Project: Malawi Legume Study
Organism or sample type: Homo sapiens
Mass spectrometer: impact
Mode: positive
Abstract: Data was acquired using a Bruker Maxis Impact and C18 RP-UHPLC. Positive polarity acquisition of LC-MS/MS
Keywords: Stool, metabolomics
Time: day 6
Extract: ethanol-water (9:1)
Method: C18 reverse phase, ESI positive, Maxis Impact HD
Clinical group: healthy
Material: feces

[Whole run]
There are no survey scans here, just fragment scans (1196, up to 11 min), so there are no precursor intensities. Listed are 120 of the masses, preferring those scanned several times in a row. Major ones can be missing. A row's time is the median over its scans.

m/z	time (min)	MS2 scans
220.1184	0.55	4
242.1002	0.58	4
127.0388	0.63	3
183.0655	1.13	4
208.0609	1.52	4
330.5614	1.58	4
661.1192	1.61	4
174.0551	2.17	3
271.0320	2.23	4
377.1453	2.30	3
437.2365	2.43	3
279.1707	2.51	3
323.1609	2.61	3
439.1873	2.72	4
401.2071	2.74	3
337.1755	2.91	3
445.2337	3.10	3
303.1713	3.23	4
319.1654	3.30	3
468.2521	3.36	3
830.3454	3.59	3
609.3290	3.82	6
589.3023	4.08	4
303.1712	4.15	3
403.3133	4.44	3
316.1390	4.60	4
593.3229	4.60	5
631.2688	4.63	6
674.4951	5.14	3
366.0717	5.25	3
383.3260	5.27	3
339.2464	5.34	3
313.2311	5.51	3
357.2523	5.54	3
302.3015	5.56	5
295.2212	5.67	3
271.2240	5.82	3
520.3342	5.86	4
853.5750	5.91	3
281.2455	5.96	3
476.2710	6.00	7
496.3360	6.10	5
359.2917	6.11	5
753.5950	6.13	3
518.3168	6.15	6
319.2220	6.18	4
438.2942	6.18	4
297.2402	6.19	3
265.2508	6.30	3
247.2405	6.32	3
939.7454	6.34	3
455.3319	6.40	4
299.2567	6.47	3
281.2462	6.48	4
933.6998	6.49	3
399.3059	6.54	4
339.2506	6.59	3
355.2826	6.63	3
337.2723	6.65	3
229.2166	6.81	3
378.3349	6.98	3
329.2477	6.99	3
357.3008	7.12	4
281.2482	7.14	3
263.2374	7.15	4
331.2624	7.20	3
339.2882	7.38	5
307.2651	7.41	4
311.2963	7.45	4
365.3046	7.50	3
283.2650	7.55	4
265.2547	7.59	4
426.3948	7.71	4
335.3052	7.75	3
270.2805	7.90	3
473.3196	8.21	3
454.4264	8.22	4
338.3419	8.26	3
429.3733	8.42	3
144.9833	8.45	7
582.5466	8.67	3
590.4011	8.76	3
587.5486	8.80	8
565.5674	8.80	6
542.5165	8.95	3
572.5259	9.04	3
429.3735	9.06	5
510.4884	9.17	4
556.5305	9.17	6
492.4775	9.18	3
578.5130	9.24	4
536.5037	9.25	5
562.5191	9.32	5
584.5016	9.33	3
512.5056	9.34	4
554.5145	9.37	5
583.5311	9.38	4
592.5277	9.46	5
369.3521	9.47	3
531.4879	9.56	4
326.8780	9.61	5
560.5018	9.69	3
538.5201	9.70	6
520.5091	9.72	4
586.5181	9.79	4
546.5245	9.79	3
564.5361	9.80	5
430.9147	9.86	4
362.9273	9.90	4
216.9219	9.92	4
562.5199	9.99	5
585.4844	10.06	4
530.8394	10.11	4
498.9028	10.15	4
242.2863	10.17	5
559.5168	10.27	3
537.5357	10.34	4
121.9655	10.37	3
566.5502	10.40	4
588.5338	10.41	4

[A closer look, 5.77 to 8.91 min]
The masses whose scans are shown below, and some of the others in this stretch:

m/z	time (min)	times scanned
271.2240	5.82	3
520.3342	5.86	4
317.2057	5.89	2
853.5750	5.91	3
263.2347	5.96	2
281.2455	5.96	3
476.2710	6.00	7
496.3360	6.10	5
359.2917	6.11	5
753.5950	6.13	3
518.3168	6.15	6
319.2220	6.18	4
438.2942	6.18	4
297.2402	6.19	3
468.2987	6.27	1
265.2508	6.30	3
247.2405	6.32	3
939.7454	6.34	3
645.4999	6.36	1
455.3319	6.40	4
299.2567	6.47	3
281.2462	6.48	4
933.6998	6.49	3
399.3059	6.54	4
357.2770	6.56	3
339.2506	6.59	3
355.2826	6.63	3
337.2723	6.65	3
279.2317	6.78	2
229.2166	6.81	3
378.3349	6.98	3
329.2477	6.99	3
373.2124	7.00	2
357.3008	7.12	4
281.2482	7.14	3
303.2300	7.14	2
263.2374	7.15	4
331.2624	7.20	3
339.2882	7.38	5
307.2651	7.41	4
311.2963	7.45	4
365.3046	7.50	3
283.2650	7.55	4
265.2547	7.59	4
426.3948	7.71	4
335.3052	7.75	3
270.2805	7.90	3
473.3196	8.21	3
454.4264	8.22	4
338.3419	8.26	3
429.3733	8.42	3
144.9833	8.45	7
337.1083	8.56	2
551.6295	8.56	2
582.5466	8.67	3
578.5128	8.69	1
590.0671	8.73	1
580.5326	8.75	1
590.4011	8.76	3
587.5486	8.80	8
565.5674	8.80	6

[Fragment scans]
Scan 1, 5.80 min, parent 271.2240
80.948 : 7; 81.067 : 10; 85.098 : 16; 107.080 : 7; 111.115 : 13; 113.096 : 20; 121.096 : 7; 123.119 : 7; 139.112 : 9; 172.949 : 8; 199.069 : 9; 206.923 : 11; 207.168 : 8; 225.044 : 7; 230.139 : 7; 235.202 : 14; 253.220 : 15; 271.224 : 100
Neutral losses: 2 H2O to 235.202.

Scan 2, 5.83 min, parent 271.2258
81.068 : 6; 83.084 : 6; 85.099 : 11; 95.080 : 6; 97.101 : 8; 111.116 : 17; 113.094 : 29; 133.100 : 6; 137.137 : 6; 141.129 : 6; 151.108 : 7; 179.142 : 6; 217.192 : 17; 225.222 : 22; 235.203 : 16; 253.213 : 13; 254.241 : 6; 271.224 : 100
Neutral losses: 2 H2O to 235.203. Composition C16H31O3+; not identified further. A better scan would help confirm this.

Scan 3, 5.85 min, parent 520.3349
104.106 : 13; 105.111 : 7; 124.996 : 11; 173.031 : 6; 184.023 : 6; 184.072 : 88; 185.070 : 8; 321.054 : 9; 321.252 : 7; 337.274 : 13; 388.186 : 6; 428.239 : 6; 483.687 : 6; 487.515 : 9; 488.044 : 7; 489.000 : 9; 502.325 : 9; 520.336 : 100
Neutral losses: H2O to 502.325. Small ions: 104.106 C5H14NO+.

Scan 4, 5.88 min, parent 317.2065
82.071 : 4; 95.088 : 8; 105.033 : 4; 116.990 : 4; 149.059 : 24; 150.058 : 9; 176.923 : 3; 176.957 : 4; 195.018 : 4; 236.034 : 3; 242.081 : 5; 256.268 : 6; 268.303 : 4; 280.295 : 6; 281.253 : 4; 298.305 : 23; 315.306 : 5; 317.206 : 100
Tentative composition C18H30NaO3+. This ion alone may not settle the call.

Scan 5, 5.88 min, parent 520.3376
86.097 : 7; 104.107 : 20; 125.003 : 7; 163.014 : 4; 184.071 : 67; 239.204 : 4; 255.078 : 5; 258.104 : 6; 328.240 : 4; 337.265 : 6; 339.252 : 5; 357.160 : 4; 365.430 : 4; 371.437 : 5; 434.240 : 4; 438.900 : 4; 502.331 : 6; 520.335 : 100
Fragment formulas: 502.331 C26H49NO6P+, 339.252 C20H35O4+, 104.107 C5H14NO+, 86.097 C5H12N+. Tentative composition C26H51NO7P+.

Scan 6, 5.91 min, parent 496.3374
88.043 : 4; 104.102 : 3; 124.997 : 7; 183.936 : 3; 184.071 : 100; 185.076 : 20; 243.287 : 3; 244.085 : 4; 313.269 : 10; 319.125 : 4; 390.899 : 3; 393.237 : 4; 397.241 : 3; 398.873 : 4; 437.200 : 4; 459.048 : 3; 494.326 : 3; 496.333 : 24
Composition C24H51NO7P+; not identified further. A better scan would help confirm this.

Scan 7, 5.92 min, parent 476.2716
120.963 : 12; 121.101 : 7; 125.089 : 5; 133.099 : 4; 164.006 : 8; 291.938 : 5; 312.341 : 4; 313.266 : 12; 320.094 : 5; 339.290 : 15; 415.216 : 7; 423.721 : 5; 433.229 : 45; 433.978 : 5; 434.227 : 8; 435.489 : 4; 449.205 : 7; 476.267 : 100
Neutral losses: C3H6 to 434.227. Small ions: 121.101 C9H13+. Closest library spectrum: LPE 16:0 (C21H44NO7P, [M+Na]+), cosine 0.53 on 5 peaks; too weak to name it.

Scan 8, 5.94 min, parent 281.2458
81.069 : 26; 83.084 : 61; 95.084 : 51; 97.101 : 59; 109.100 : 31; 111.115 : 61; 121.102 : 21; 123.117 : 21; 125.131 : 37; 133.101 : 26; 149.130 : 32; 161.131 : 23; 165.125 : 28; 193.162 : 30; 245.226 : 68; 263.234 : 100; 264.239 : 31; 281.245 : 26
Neutral losses: H2O to 263.234. Composition C18H33O2+; not identified further. A better scan would help confirm this.

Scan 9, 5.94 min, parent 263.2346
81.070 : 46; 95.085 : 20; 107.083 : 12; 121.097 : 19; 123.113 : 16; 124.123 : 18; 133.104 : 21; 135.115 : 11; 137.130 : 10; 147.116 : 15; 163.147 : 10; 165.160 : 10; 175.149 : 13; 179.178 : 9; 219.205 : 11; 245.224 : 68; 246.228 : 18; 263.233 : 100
Neutral losses: H2O to 245.224. Composition C16H32NaO+; not identified further. A better scan would help confirm this. (p = 0.98)

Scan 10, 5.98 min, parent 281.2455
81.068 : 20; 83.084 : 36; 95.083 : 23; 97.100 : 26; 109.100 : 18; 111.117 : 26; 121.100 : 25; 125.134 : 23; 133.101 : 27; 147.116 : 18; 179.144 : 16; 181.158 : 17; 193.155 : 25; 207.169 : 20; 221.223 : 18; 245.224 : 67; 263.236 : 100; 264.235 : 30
Neutral losses: H2O to 263.236, 2 H2O to 245.224, C2H4O2 to 221.223. Composition C18H33O2+; not identified further. A better scan would help confirm this. (p = 0.93)

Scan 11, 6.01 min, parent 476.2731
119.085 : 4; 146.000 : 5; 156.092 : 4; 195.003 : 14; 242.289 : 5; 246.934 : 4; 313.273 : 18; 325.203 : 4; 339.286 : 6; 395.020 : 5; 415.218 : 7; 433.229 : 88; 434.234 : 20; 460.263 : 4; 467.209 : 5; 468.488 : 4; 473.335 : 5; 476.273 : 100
Assigned ions: 433.229 C19H39NaO7P+, 339.286 C19H40NaO3+, 313.273 C19H37O3+, 195.003 C3H9NaO6P+. A weak lead: LPE 16:0, C21H44NO7P, [M+Na]+. (p = 0.51)

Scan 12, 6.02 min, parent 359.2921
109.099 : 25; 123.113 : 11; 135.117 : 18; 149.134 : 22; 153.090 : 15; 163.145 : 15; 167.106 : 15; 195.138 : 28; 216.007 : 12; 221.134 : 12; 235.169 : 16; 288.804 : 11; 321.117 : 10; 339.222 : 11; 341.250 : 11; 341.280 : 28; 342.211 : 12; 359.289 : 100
Neutral losses: H2O to 341.280. Small ions: 135.117 C10H15+.

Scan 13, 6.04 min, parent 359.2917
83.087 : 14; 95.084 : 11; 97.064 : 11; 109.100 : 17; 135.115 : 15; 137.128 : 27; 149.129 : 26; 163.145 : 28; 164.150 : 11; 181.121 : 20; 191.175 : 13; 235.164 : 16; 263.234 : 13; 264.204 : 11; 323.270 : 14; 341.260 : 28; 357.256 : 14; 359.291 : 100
Neutral losses: 2 H2O to 323.270.

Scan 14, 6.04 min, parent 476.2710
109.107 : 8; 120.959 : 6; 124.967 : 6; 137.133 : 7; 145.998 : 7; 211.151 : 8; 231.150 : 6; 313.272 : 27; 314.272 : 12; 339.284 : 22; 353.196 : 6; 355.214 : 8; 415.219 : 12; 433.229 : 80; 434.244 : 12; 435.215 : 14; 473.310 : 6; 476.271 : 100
A weak lead: LPE 16:0, C21H44NO7P, [M+Na]+. A better scan would help confirm this. (p = 0.65)

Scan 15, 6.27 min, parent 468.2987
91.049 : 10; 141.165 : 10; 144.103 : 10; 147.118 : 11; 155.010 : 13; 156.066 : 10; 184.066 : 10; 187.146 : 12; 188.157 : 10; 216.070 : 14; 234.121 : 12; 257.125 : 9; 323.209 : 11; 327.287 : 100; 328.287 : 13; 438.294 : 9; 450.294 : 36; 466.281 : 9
Small ions: 147.118 C11H15+, 144.103 C7H14NO2+, 141.165 C10H21+.

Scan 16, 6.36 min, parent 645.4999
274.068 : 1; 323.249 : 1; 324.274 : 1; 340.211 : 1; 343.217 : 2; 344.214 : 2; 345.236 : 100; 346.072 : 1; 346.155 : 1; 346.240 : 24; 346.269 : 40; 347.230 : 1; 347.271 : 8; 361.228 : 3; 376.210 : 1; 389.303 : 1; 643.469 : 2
Tentative formulas, best first: C34H69N4O5S+ 0.09.

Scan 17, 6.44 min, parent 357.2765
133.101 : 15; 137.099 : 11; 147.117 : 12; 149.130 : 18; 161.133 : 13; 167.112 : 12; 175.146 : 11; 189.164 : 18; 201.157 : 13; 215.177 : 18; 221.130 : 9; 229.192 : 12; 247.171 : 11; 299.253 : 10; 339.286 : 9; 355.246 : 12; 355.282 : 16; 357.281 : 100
Composition C24H37O2+; not identified further. A better scan would help confirm this.

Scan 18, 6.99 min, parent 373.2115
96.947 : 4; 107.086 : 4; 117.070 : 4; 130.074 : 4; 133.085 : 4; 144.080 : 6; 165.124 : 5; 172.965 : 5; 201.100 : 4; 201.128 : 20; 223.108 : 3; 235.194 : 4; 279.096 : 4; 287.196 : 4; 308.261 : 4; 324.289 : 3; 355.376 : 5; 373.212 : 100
Small ions: 117.070 C9H9+, 107.086 C8H11+. Tentative formulas, best first: C21H29N2O4+ 0.10.

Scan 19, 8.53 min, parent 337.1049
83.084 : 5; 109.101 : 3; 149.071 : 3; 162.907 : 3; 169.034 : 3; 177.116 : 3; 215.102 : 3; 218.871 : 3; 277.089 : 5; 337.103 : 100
Tentative composition C18H18NaO5+. A better scan would help confirm this.

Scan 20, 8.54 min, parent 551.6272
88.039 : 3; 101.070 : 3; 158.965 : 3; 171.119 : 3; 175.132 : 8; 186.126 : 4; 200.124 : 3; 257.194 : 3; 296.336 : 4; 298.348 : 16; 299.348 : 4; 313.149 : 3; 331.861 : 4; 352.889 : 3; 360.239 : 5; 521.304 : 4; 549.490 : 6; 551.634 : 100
Small ions: 101.070 C4H9N2O+, 88.039 C3H6NO2+.

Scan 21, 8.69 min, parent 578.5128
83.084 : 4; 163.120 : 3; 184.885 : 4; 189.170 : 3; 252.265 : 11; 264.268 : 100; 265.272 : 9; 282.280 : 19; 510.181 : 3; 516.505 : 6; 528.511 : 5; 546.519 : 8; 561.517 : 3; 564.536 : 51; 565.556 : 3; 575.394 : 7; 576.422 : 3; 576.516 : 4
A weak lead: Cer 36:3;O3, C36H67NO4, [M+H]+. A better scan would help confirm this. (p = 0.69)

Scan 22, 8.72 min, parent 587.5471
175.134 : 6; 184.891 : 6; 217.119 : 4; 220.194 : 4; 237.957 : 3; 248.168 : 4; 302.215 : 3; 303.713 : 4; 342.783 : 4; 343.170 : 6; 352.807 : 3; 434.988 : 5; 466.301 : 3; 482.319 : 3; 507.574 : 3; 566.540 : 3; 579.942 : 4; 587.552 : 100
Tentative composition C36H72N2NaO2+. This ion alone may not settle the call.

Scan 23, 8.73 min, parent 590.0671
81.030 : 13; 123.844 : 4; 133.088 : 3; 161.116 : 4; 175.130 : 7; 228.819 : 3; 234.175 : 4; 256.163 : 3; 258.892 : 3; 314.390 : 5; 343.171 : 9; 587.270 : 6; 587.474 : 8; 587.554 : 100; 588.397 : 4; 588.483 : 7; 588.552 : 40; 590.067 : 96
Likely inorganic or metal-containing ion. A better scan would help confirm this. (p = 0.78)

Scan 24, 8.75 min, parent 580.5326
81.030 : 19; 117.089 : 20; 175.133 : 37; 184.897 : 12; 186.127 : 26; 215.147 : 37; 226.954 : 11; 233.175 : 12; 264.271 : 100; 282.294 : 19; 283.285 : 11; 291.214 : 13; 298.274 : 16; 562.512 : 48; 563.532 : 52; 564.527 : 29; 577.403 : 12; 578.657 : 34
Composition C36H70NO4+; not identified further. A better scan would help confirm this.

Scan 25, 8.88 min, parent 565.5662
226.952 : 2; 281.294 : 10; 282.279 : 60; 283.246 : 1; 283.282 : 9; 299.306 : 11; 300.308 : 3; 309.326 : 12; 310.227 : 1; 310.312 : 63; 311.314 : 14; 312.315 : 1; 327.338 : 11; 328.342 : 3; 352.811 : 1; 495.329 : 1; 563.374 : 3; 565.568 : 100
Likely N-[2-(hexadecanoylamino)ethyl]octadecanamide, CCCCCCCCCCCCCCCCCC(=O)NCCNC(=O)CCCCCCCCCCCCCCC or a close isomer (C36H72N2O2, [M+H]+). (p = 0.73) Likely class: Fatty Acyls.

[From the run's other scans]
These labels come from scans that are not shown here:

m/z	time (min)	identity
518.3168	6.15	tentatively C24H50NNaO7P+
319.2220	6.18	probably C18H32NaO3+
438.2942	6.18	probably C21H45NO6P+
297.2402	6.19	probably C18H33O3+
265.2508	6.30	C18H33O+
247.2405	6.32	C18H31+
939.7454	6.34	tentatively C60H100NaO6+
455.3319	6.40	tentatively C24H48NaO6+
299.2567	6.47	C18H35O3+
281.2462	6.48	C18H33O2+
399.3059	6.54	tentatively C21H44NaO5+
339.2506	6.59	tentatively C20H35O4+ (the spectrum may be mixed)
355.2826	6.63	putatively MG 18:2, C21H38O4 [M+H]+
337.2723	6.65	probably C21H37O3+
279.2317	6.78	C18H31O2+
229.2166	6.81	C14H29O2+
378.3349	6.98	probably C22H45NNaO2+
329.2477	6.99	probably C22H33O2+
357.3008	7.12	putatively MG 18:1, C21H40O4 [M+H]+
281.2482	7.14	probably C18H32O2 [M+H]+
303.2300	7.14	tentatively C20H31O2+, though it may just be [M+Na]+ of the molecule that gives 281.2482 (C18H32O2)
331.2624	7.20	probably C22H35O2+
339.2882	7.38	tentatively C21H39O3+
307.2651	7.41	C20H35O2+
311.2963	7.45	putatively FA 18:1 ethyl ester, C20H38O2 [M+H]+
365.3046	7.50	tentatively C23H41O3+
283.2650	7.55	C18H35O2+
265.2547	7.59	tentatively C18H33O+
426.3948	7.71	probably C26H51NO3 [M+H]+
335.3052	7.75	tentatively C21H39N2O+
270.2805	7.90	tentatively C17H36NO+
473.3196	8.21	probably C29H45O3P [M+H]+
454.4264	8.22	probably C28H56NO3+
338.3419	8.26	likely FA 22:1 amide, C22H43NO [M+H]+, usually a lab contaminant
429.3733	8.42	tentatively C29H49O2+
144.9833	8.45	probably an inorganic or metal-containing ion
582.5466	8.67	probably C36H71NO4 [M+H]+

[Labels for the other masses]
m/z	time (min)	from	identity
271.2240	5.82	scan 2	probably C16H31O3+
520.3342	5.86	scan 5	tentatively C26H51NO7P+
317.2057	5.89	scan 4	tentatively C18H30NaO3+
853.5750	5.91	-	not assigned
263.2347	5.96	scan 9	probably C16H32NaO+
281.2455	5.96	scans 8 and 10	probably C18H33O2+
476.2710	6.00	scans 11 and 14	tentatively LPE 16:0, C21H44NO7P [M+Na]+
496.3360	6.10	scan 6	probably C24H51NO7P+
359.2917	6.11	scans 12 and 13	not assigned
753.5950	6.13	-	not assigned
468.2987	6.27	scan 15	not assigned
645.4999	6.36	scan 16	not assigned
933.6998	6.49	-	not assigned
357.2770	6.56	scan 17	probably C24H37O2+
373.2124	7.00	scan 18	not assigned
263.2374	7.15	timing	probably [M+H-H2O]+ of the molecule that gives 281.2482 (C18H32O2)
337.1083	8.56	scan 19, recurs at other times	tentatively C18H18NaO5+ (perhaps background, or a peak's tail)
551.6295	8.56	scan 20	not assigned
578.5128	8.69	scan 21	tentatively Cer 36:3;O3, C36H67NO4 [M+H]+
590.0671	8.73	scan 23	probably an inorganic or metal-containing ion
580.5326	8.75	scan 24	probably C36H70NO4+
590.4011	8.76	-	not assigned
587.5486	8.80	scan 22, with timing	probably [M+Na]+ of the molecule that gives 565.5674 (likely N-[2-(hexadecanoylamino)ethyl]octadecanamide or an isomer), usually a lab contaminant
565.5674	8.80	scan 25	likely N-[2-(hexadecanoylamino)ethyl]octadecanamide or an isomer, C36H72N2O2 [M+H]+, usually a lab contaminant

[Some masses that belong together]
- At 7.14 min, 2 masses probably come from one molecule, C18H32O2: 281.2482 [M+H]+ and 263.2374 [M+H-H2O]+.
- At 8.80 min, 2 masses probably come from one molecule, likely N-[2-(hexadecanoylamino)ethyl]octadecanamide or an isomer (C36H72N2O2), usually a lab contaminant: 565.5674 [M+H]+ and 587.5486 [M+Na]+.